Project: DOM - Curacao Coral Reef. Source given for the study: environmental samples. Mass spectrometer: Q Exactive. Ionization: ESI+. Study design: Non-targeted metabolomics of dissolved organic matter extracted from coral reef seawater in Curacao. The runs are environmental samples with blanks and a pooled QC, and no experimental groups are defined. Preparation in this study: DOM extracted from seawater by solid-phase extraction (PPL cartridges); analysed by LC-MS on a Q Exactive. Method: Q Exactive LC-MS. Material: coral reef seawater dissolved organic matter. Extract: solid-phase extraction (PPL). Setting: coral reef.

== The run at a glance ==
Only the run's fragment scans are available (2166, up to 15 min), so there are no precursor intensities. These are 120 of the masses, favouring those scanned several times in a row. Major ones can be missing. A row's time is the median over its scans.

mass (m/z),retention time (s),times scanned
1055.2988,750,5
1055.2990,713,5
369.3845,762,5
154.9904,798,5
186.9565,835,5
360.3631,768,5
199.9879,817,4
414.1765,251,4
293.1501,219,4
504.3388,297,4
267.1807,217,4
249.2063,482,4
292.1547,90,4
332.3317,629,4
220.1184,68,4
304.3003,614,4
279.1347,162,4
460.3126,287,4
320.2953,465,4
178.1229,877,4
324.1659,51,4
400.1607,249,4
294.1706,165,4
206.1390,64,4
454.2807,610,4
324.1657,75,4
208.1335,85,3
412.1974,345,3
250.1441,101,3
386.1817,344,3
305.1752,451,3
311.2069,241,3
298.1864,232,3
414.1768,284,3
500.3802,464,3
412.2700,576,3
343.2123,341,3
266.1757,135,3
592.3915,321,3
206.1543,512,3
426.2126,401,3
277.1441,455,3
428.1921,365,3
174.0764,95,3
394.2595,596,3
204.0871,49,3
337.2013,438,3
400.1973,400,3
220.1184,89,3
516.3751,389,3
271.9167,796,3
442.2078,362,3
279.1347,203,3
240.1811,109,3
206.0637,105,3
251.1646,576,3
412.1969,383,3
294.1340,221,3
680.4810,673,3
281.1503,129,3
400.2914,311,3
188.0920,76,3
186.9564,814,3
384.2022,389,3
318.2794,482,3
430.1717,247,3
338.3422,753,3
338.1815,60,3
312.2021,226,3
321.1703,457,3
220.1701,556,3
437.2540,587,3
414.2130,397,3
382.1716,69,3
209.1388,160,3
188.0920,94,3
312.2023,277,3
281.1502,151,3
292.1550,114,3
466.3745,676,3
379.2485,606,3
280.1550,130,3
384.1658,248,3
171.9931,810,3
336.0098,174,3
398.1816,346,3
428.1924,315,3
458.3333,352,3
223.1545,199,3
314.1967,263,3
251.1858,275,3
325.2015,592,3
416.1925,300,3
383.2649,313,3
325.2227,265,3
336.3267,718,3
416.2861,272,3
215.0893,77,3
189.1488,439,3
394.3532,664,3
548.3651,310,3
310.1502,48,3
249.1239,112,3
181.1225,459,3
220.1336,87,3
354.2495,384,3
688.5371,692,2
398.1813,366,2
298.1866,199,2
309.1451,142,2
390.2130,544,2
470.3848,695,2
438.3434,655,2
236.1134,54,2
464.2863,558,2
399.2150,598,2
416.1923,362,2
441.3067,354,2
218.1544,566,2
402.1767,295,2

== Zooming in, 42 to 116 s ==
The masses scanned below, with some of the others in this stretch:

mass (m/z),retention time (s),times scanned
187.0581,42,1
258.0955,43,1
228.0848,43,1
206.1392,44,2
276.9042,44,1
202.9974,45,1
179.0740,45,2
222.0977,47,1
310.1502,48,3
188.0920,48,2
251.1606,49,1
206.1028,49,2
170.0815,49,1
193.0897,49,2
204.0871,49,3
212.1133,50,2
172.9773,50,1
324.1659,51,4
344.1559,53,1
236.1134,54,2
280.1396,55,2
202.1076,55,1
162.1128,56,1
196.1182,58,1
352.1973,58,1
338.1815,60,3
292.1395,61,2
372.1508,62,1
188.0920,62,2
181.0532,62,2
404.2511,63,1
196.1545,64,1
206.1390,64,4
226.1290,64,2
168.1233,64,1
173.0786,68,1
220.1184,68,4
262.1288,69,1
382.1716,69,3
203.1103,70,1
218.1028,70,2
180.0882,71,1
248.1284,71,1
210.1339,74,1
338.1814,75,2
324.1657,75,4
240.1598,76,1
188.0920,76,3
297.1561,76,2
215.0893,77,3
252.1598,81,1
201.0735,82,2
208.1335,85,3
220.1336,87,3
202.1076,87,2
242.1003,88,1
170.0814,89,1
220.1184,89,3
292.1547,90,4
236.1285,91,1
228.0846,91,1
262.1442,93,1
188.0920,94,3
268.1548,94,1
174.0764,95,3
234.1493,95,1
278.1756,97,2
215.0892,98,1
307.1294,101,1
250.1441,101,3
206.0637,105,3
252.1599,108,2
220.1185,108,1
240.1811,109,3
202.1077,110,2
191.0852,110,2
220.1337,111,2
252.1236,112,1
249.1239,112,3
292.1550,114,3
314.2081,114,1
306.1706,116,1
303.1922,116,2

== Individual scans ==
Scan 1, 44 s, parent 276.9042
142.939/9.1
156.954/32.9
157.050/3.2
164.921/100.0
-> Reads as inorganic or metal-containing ion.

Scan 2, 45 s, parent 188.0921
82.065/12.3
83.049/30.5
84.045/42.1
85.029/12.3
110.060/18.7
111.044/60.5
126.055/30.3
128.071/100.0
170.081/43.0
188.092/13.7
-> Composition C8H14NO4+; not identified further.
Annotated peaks:
  82.065 = C5H8N+
  83.049 = C5H7O+
  84.045 = C4H6NO+
  85.029 = C4H5O2+
  110.060 = C6H8NO+ (C2H6O3 lost)
  111.044 = C6H7O2+ (C2H7NO2 lost)
  126.055 = C6H8NO2+ (C2H6O2 lost)
  128.071 = C6H10NO2+ (C2H4O2 lost)
  170.081 = C8H12NO3+ (H2O lost)
  188.092 = precursor

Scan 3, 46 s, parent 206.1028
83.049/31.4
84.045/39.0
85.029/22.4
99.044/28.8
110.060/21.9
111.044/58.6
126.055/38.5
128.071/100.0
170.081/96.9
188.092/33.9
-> Ion C8H16NO5+, likely [M+H]+ of C8H15NO5; structure open.
Annotated peaks:
  83.049 = C5H7O+
  84.045 = C4H6NO+
  85.029 = C4H5O2+
  99.044 = C5H7O2+
  110.060 = C6H8NO+
  111.044 = C6H7O2+
  126.055 = C6H8NO2+
  128.071 = C6H10NO2+ (C2H6O3 lost)
  170.081 = C8H12NO3+ (2 H2O lost)
  188.092 = C8H14NO4+ (H2O lost)

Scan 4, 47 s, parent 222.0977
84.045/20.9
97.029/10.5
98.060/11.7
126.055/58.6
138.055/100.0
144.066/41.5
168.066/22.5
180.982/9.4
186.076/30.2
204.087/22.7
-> N-acetylglucosamine, C8H15NO6, [M+H]+, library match (level 2). SMILES C(O)C1OC(O)C(NC(C)=O)C(O)C1O Ambiguous: N-Acetyl-D-Mannosamine (CC(O)=NC(C=O)C(O)C(O)C(O)CO) fits too.
Annotated peaks:
  84.045 = C4H6NO+
  97.029 = C5H5O2+
  98.060 = C5H8NO+
  126.055 = C6H8NO2+
  138.055 = C7H8NO2+
  144.066 = C6H10NO3+ (C2H6O3 lost)
  168.066 = C8H10NO3+ (3 H2O lost)
  186.076 = C8H12NO4+ (2 H2O lost)
  204.087 = C8H14NO5+ (H2O lost)

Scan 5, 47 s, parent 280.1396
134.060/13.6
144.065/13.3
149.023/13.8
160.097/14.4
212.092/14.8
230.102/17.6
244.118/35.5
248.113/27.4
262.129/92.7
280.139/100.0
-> Ion C11H22NO7+, likely [M+H]+ of C11H21NO7; structure open.
Annotated peaks:
  134.060 = C8H8NO+
  144.065 = C6H10NO3+
  149.023 = C8H5O3+
  160.097 = C7H14NO3+
  212.092 = C10H14NO4+
  230.102 = C10H16NO5+
  244.118 = C11H18NO5+ (2 H2O lost)
  248.113 = C10H18NO6+ (CH4O lost)
  262.129 = C11H20NO6+ (H2O lost)
  280.139 = precursor

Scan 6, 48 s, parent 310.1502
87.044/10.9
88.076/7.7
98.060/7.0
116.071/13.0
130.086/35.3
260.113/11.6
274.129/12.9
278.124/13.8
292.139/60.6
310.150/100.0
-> Composition C12H24NO8+; not identified further.
Annotated peaks:
  87.044 = C4H7O2+
  88.076 = C4H10NO+
  98.060 = C5H8NO+
  116.071 = C5H10NO2+
  130.086 = C6H12NO2+
  260.113 = C11H18NO6+
  274.129 = C12H20NO6+ (2 H2O lost)
  278.124 = C11H20NO7+ (CH4O lost)
  292.139 = C12H22NO7+ (H2O lost)
  310.150 = precursor

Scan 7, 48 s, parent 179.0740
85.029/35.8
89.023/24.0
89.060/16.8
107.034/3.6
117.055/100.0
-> Ion C7H15O3S+, likely [M]+ of C7H15O3S; structure open.
Annotated peaks:
  85.029 = C4H5O2+
  89.023 = C3H5O3+ (C4H10S lost)
  89.060 = C4H9O2+ (C3H6OS lost)
  117.055 = C5H9O3+ (C2H6S lost)
Possible structures for C7H15O3S [M]+ (probability):
  0.21 4-dimethylsulfonio-2-methoxybutyrate, COC(CC[S+](C)C)C(=O)O
  0.16 COC(=O)C(O)CC[S+](C)C (in silico)
  0.63 none of these

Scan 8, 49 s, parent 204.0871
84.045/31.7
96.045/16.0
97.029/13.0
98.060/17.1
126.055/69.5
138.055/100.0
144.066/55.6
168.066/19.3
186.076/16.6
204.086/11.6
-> Elutes with scan 4, and the two masses fit one molecule, C8H15NO6, as [M+H]+ there and [M+H-H2O]+ here. That would make the ion C8H14NO5+.
Annotated peaks:
  84.045 = C4H6NO+
  96.045 = C5H6NO+
  97.029 = C5H5O2+
  98.060 = C5H8NO+
  126.055 = C6H8NO2+ (C2H6O3 lost)
  138.055 = C7H8NO2+
  144.066 = C6H10NO3+ (C2H4O2 lost)
  168.066 = C8H10NO3+ (2 H2O lost)
  186.076 = C8H12NO4+ (H2O lost)
  204.086 = precursor

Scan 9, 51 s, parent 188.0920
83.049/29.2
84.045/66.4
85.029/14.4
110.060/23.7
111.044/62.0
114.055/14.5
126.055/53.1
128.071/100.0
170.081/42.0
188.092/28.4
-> Appears at about the same time as scan 3, and the two masses fit one molecule, C8H15NO5, as [M+H]+ there and [M+H-H2O]+ here. So this ion is probably C8H14NO4+.
Annotated peaks:
  83.049 = C5H7O+
  84.045 = C4H6NO+
  85.029 = C4H5O2+
  110.060 = C6H8NO+ (C2H6O3 lost)
  111.044 = C6H7O2+ (C2H7NO2 lost)
  114.055 = C5H8NO2+ (C3H6O2 lost)
  126.055 = C6H8NO2+ (C2H6O2 lost)
  128.071 = C6H10NO2+ (C2H4O2 lost)
  170.081 = C8H12NO3+ (H2O lost)
  188.092 = precursor

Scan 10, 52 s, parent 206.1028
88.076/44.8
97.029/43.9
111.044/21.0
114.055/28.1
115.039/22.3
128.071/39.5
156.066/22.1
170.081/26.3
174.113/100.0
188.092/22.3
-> Composition C8H16NO5+; not identified further.
Annotated peaks:
  88.076 = C4H10NO+
  97.029 = C5H5O2+
  111.044 = C6H7O2+
  114.055 = C5H8NO2+ (C3H8O3 lost)
  115.039 = C5H7O3+ (C3H9NO2 lost)
  128.071 = C6H10NO2+ (C2H6O3 lost)
  156.066 = C7H10NO3+
  170.081 = C8H12NO3+ (2 H2O lost)
  188.092 = C8H14NO4+ (H2O lost)

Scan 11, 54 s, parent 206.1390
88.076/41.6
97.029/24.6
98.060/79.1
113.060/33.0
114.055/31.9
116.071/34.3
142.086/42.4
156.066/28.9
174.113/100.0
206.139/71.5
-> Composition C9H20NO4+; not identified further.
Annotated peaks:
  88.076 = C4H10NO+
  97.029 = C5H5O2+
  98.060 = C5H8NO+
  113.060 = C6H9O2+
  116.071 = C5H10NO2+ (C4H10O2 lost)
  142.086 = C7H12NO2+
  174.113 = C8H16NO3+ (CH4O lost)
  206.139 = precursor

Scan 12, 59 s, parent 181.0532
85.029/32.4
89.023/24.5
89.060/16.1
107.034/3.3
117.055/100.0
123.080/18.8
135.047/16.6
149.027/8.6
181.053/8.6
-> Composition C6H13O4S+; not identified further.
Annotated peaks:
  85.029 = C4H5O2+
  89.023 = C3H5O3+ (C3H8OS lost)
  89.060 = C4H9O2+ (C2H4O2S lost)
  117.055 = C5H9O3+ (CH4OS lost)
  135.047 = C5H11O2S+ (CH2O2 lost)
  149.027 = C5H9O3S+ (CH4O lost)
  181.053 = precursor

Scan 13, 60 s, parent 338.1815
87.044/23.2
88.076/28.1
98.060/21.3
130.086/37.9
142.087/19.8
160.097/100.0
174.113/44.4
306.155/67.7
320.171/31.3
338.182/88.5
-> Composition C14H28NO8+; not identified further.
Annotated peaks:
  87.044 = C4H7O2+
  88.076 = C4H10NO+
  98.060 = C5H8NO+
  130.086 = C6H12NO2+
  142.087 = C7H12NO2+
  160.097 = C7H14NO3+
  174.113 = C8H16NO3+
  306.155 = C13H24NO7+ (CH4O lost)
  320.171 = C14H26NO7+ (H2O lost)
  338.182 = precursor

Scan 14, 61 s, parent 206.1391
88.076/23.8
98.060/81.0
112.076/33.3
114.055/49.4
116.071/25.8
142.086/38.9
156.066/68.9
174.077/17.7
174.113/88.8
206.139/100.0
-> Composition C9H20NO4+; not identified further.
Annotated peaks:
  88.076 = C4H10NO+
  98.060 = C5H8NO+
  112.076 = C6H10NO+
  116.071 = C5H10NO2+ (C4H10O2 lost)
  142.086 = C7H12NO2+
  174.113 = C8H16NO3+ (CH4O lost)
  206.139 = precursor

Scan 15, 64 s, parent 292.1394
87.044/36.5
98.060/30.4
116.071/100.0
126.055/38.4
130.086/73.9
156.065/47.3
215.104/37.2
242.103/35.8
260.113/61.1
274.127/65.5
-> Composition C12H22NO7+; not identified further.
Annotated peaks:
  87.044 = C4H7O2+
  98.060 = C5H8NO+
  116.071 = C5H10NO2+
  126.055 = C6H8NO2+
  130.086 = C6H12NO2+
  156.065 = C7H10NO3+
  242.103 = C11H16NO5+
  260.113 = C11H18NO6+ (CH4O lost)

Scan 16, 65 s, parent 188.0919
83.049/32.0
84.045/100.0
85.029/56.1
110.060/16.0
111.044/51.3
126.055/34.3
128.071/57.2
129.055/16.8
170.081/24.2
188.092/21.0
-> Composition C8H14NO4+; not identified further. Class: Organooxygen compounds. May be an in-source fragment.
Annotated peaks:
  83.049 = C5H7O+
  84.045 = C4H6NO+
  85.029 = C4H5O2+
  110.060 = C6H8NO+ (C2H6O3 lost)
  111.044 = C6H7O2+ (C2H7NO2 lost)
  126.055 = C6H8NO2+ (C2H6O2 lost)
  128.071 = C6H10NO2+ (C2H4O2 lost)
  129.055 = C6H9O3+ (C2H5NO lost)
  170.081 = C8H12NO3+ (H2O lost)
  188.092 = precursor

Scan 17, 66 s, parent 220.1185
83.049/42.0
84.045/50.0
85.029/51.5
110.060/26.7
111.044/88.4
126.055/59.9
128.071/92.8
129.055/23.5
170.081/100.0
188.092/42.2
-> Ion C9H18NO5+, likely [M+H]+ of C9H17NO5; structure open. Class: Organooxygen compounds.
Annotated peaks:
  83.049 = C5H7O+
  84.045 = C4H6NO+
  85.029 = C4H5O2+
  110.060 = C6H8NO+
  111.044 = C6H7O2+
  126.055 = C6H8NO2+
  128.071 = C6H10NO2+ (C3H8O3 lost)
  129.055 = C6H9O3+ (C3H9NO2 lost)
  170.081 = C8H12NO3+
  188.092 = C8H14NO4+ (CH4O lost)

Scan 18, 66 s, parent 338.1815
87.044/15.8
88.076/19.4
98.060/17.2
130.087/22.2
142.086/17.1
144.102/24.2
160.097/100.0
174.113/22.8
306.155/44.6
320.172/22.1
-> Composition C14H28NO8+; not identified further. Class: Organooxygen compounds.
Annotated peaks:
  87.044 = C4H7O2+
  88.076 = C4H10NO+
  98.060 = C5H8NO+
  130.087 = C6H12NO2+
  142.086 = C7H12NO2+
  144.102 = C7H14NO2+
  160.097 = C7H14NO3+
  174.113 = C8H16NO3+
  306.155 = C13H24NO7+ (CH4O lost)

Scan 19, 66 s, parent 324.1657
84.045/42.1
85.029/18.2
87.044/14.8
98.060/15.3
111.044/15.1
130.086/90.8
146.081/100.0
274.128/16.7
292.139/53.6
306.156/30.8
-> Tentative composition C13H26NO8+.
Annotated peaks:
  84.045 = C4H6NO+
  85.029 = C4H5O2+
  87.044 = C4H7O2+
  98.060 = C5H8NO+
  111.044 = C6H7O2+
  130.086 = C6H12NO2+
  146.081 = C6H12NO3+
  274.128 = C12H20NO6+
  292.139 = C12H22NO7+ (CH4O lost)
  306.156 = C13H24NO7+ (H2O lost)

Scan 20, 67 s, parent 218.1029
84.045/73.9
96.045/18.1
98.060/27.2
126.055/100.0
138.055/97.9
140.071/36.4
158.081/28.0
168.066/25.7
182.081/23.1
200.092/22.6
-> Composition C9H16NO5+; not identified further.
Annotated peaks:
  84.045 = C4H6NO+
  96.045 = C5H6NO+
  98.060 = C5H8NO+
  126.055 = C6H8NO2+ (C3H8O3 lost)
  138.055 = C7H8NO2+
  140.071 = C7H10NO2+ (C2H6O3 lost)
  158.081 = C7H12NO3+ (C2H4O2 lost)
  168.066 = C8H10NO3+
  182.081 = C9H12NO3+ (2 H2O lost)
  200.092 = C9H14NO4+ (H2O lost)

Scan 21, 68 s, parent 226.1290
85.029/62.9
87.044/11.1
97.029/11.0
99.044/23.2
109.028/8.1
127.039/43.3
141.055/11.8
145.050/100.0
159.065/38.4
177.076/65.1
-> Ion C8H20NO6+, likely [M+NH4]+ of C8H16O6; structure open.
Annotated peaks:
  85.029 = C4H5O2+
  87.044 = C4H7O2+
  97.029 = C5H5O2+
  99.044 = C5H7O2+
  109.028 = C6H5O2+
  127.039 = C6H7O3+
  141.055 = C7H9O3+
  145.050 = C6H9O4+
  159.065 = C7H11O4+
  177.076 = C7H13O5+

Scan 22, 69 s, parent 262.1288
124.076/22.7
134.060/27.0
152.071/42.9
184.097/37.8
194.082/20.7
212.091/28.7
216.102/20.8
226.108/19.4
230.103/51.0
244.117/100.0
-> Ion C11H20NO6+, likely [M+H]+ of C11H19NO6; structure open.
Annotated peaks:
  124.076 = C7H10NO+
  134.060 = C8H8NO+
  152.071 = C8H10NO2+
  184.097 = C9H14NO3+ (C2H6O3 lost)
  194.082 = C10H12NO3+
  212.091 = C10H14NO4+
  226.108 = C11H16NO4+ (2 H2O lost)
  230.103 = C10H16NO5+ (CH4O lost)
  244.117 = C11H18NO5+ (H2O lost)

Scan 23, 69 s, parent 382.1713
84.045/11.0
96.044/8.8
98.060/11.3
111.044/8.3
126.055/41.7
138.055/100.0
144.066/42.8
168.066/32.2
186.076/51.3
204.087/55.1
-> Ion C15H28NO10+, likely [M+H]+ of C15H27NO10; structure open.
Annotated peaks:
  84.045 = C4H6NO+
  96.044 = C5H6NO+
  98.060 = C5H8NO+
  111.044 = C6H7O2+
  126.055 = C6H8NO2+
  138.055 = C7H8NO2+
  144.066 = C6H10NO3+
  168.066 = C8H10NO3+
  186.076 = C8H12NO4+
  204.087 = C8H14NO5+

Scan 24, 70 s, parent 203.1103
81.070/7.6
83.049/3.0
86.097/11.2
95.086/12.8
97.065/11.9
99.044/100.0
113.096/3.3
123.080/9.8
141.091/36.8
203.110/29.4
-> Small ions: 141.091 C8H13O2+, 99.044 C5H7O2+, 97.065 C6H9O+, 95.086 C7H11+, 81.070 C6H9+.

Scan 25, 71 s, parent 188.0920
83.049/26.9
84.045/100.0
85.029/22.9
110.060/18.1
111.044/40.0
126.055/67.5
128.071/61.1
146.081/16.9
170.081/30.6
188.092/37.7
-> Composition C8H14NO4+; not identified further. Class: Organooxygen compounds. May be an in-source fragment.
Annotated peaks:
  83.049 = C5H7O+
  84.045 = C4H6NO+
  85.029 = C4H5O2+
  110.060 = C6H8NO+ (C2H6O3 lost)
  111.044 = C6H7O2+ (C2H7NO2 lost)
  126.055 = C6H8NO2+ (C2H6O2 lost)
  128.071 = C6H10NO2+ (C2H4O2 lost)
  146.081 = C6H12NO3+ (C2H2O lost)
  170.081 = C8H12NO3+ (H2O lost)
  188.092 = precursor

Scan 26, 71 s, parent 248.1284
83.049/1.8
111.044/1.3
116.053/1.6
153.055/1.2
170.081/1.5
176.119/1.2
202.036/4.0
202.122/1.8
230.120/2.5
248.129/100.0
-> Tentative composition C14H18NO3+.
Annotated peaks:
  83.049 = C5H7O+
  111.044 = C6H7O2+
  153.055 = C8H9O3+ (C6H9N lost)
  170.081 = C8H12NO3+ (C6H6 lost)
  202.122 = C13H16NO+ (CH2O2 lost)
  248.129 = precursor

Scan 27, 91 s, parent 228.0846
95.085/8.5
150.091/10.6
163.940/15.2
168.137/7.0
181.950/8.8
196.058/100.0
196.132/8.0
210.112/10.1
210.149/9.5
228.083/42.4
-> Tentative composition C8H15NNaO5+.
Annotated peaks:
  95.085 = C7H11+
  196.058 = C7H11NNaO4+ (CH4O lost)
  228.083 = precursor

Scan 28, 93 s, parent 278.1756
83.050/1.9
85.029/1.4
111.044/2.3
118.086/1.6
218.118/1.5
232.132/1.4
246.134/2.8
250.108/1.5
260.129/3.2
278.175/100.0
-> Tentative composition C16H24NO3+.
Annotated peaks:
  83.050 = C5H7O+
  85.029 = C4H5O2+
  111.044 = C6H7O2+
  118.086 = C5H12NO2+
  218.118 = C13H16NO2+ (C3H8O lost)
  232.132 = C14H18NO2+ (C2H6O lost)
  278.175 = precursor

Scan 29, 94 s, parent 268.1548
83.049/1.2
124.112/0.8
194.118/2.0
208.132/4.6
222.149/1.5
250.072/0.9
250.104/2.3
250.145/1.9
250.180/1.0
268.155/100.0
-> Ion C14H22NO4+, likely [M+H]+ of C14H21NO4; structure open.
Annotated peaks:
  83.049 = C5H7O+
  124.112 = C8H14N+
  194.118 = C11H16NO2+ (C3H6O2 lost)
  208.132 = C12H18NO2+ (C2H4O2 lost)
  222.149 = C13H20NO2+ (CH2O2 lost)
  250.145 = C14H20NO3+ (H2O lost)
  268.155 = precursor

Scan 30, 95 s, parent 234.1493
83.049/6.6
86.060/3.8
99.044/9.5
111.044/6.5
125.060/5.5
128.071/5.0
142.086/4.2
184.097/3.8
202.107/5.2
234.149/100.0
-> Composition C14H20NO2+; not identified further. This scan alone may not settle the call.
Annotated peaks:
  83.049 = C5H7O+
  86.060 = C4H8NO+
  99.044 = C5H7O2+
  111.044 = C6H7O2+
  125.060 = C7H9O2+
  128.071 = C6H10NO2+
  142.086 = C7H12NO2+ (C7H8 lost)
  234.149 = precursor

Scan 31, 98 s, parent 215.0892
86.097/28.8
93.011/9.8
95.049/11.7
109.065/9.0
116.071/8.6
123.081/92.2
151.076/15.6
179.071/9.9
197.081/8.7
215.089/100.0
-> Not annotated.

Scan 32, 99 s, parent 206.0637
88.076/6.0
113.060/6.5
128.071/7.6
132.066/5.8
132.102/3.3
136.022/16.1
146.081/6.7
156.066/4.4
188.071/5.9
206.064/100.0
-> Unassigned.

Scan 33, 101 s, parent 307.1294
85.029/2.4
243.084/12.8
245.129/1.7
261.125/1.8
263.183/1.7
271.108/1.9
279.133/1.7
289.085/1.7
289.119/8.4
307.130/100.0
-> Composition C15H19N2O5+; not identified further.
Annotated peaks:
  85.029 = C4H5O2+
  245.129 = C14H17N2O2+ (CH2O3 lost)
  271.108 = C15H15N2O3+ (2 H2O lost)
  289.119 = C15H17N2O4+ (H2O lost)
  307.130 = precursor

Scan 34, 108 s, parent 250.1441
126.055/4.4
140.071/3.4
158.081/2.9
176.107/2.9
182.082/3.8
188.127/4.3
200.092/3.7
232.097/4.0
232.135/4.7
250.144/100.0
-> Composition C14H20NO3+; not identified further.
Annotated peaks:
  126.055 = C6H8NO2+
  140.071 = C7H10NO2+
  158.081 = C7H12NO3+ (C7H8 lost)
  176.107 = C11H14NO+ (C3H6O2 lost)
  182.082 = C9H12NO3+ (C5H8 lost)
  250.144 = precursor

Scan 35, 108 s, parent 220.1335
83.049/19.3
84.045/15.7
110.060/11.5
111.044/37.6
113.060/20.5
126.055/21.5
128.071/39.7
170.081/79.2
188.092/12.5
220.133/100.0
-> Ion C13H18NO2+, likely [M+H]+ of C13H17NO2; structure open.
Annotated peaks:
  83.049 = C5H7O+
  84.045 = C4H6NO+
  110.060 = C6H8NO+
  111.044 = C6H7O2+
  113.060 = C6H9O2+
  126.055 = C6H8NO2+ (C7H10 lost)
  128.071 = C6H10NO2+ (C7H8 lost)
  220.133 = precursor

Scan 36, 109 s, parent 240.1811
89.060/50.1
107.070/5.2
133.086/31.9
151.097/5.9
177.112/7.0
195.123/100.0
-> [M+NH4]+ of C10H22O5, probably 3,6,9,12-Tetraoxatetradecan-1-ol, CCOCCOCCOCCOCCO.
Annotated peaks:
  89.060 = C4H9O2+
  107.070 = C4H11O3+ from *OCCOCCO
  151.097 = C6H15O4+ from *OCCOCCOCCO
  177.112 = C8H17O4+
  195.123 = C8H19O5+ (C2H7N lost)
Possible structures for C10H22O5 [M+NH4]+ (probability):
  0.73 3,6,9,12-Tetraoxatetradecan-1-ol, CCOCCOCCOCCOCCO
  0.27 none of these

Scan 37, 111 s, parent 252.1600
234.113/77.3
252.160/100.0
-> Tentative composition C14H22NO3+. This ion alone may not settle the call.

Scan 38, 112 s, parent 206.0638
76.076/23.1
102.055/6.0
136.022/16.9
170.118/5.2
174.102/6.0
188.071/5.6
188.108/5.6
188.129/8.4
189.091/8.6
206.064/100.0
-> Small ions: 76.076 C3H10NO+.

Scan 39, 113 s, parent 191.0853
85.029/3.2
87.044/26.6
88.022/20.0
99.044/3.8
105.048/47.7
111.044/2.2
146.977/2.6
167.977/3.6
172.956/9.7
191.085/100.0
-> Ion C7H15N2O2S+, likely [M+H]+ of C7H14N2O2S; structure open.
Annotated peaks:
  85.029 = C4H5O2+
  87.044 = C4H7O2+
  88.022 = C3H6NS+
  99.044 = C5H7O2+ (C2H8N2S lost)
  105.048 = C3H9N2S+ (C4H6O2 lost)
  111.044 = C6H7O2+
  191.085 = precursor

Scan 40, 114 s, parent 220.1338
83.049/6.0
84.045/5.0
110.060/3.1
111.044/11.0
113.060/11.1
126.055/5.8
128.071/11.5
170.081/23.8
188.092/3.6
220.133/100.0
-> Ion C13H18NO2+, likely [M+H]+ of C13H17NO2; structure open.
Annotated peaks:
  83.049 = C5H7O+
  84.045 = C4H6NO+
  110.060 = C6H8NO+
  111.044 = C6H7O2+
  113.060 = C6H9O2+
  126.055 = C6H8NO2+ (C7H10 lost)
  128.071 = C6H10NO2+ (C7H8 lost)
  220.133 = precursor

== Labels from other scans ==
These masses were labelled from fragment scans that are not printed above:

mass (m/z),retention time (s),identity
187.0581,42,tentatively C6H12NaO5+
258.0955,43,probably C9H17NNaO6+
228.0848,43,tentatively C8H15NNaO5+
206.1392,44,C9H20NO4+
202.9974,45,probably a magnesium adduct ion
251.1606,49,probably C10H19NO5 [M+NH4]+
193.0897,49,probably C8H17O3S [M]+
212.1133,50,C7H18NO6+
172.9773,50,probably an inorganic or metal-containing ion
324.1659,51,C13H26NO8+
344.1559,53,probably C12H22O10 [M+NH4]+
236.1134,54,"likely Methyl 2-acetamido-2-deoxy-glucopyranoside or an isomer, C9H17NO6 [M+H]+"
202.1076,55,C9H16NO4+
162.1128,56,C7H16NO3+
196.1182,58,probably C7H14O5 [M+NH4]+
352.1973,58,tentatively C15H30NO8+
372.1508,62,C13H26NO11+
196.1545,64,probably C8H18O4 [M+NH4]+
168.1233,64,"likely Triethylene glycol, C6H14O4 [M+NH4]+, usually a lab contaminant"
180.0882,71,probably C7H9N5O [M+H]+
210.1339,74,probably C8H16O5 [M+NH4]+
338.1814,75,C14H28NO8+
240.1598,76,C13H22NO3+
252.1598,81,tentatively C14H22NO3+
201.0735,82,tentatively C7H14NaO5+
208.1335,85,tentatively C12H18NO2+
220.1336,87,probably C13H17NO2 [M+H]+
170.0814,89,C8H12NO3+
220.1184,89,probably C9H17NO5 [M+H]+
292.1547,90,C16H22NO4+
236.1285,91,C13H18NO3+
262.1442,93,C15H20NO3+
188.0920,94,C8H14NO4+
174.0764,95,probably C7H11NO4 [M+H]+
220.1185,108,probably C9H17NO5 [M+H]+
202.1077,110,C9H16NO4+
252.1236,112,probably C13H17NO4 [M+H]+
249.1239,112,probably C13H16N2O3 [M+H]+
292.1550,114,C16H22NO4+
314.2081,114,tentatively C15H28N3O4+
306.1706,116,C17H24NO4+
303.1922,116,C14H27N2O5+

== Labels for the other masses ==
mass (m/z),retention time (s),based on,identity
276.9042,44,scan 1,probably an inorganic or metal-containing ion
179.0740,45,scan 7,probably C7H15O3S [M]+
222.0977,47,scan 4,"putatively N-acetylglucosamine or an isomer, C8H15NO6 [M+H]+"
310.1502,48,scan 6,C12H24NO8+
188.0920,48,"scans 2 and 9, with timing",probably [M+H-H2O]+ of the molecule that gives 206.1028 (C8H15NO5)
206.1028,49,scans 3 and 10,probably C8H15NO5 [M+H]+
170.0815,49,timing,probably [M+H-2H2O]+ of the molecule that gives 206.1028 (C8H15NO5)
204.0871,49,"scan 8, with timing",probably [M+H-H2O]+ of the molecule that gives 222.0977 (putatively N-acetylglucosamine or an isomer)
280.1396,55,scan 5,probably C11H21NO7 [M+H]+
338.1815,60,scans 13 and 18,C14H28NO8+
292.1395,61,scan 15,C12H22NO7+
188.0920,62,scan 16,C8H14NO4+
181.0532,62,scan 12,C6H13O4S+
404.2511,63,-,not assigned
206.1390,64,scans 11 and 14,C9H20NO4+
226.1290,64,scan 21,probably C8H16O6 [M+NH4]+
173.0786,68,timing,"probably [M+Na]+ of the molecule that gives 168.1233 (likely Triethylene glycol), usually a lab contaminant"
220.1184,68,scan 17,probably C9H17NO5 [M+H]+
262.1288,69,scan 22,probably C11H19NO6 [M+H]+
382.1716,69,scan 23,probably C15H27NO10 [M+H]+
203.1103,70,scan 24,not assigned
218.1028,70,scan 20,C9H16NO5+
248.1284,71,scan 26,tentatively C14H18NO3+
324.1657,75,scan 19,tentatively C13H26NO8+
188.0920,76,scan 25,C8H14NO4+
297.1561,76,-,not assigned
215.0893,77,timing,probably [M+Na]+ of the molecule that gives 210.1339 (C8H16O5)
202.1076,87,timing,probably [M+H-H2O]+ of the molecule that gives 220.1184 (C9H17NO5)
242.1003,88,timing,probably [M+Na]+ of the molecule that gives 220.1184 (C9H17NO5)
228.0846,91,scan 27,tentatively C8H15NNaO5+
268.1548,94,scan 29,probably C14H21NO4 [M+H]+
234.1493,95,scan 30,probably C14H20NO2+
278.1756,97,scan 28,tentatively C16H24NO3+
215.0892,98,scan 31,not assigned
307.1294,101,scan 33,C15H19N2O5+
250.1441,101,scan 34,C14H20NO3+
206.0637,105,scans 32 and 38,not assigned
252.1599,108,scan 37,tentatively C14H22NO3+
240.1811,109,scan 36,"likely 3,6,9,12-Tetraoxatetradecan-1-ol, C10H22O5 [M+NH4]+, usually a lab contaminant"
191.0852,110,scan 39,probably C7H14N2O2S [M+H]+
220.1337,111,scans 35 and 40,probably C13H17NO2 [M+H]+

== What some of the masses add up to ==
- At 47 s, 2 masses probably come from one molecule, putatively N-acetylglucosamine or an isomer (C8H15NO6): 222.0977 [M+H]+ and 204.0871 [M+H-H2O]+.
- At 49 s, 3 masses probably come from one molecule, C8H15NO5: 206.1028 [M+H]+, 188.0920 [M+H-H2O]+ and 170.0815 [M+H-2H2O]+.
- At 64 s, 2 masses probably come from one molecule, likely Triethylene glycol (C6H14O4), usually a lab contaminant: 168.1233 [M+NH4]+ and 173.0786 [M+Na]+.
- At 74 s, 2 masses probably come from one molecule, C8H16O5: 210.1339 [M+NH4]+ and 215.0893 [M+Na]+.
- At 89 s, 3 masses probably come from one molecule, C9H17NO5: 220.1184 [M+H]+, 242.1003 [M+Na]+ and 202.1076 [M+H-H2O]+.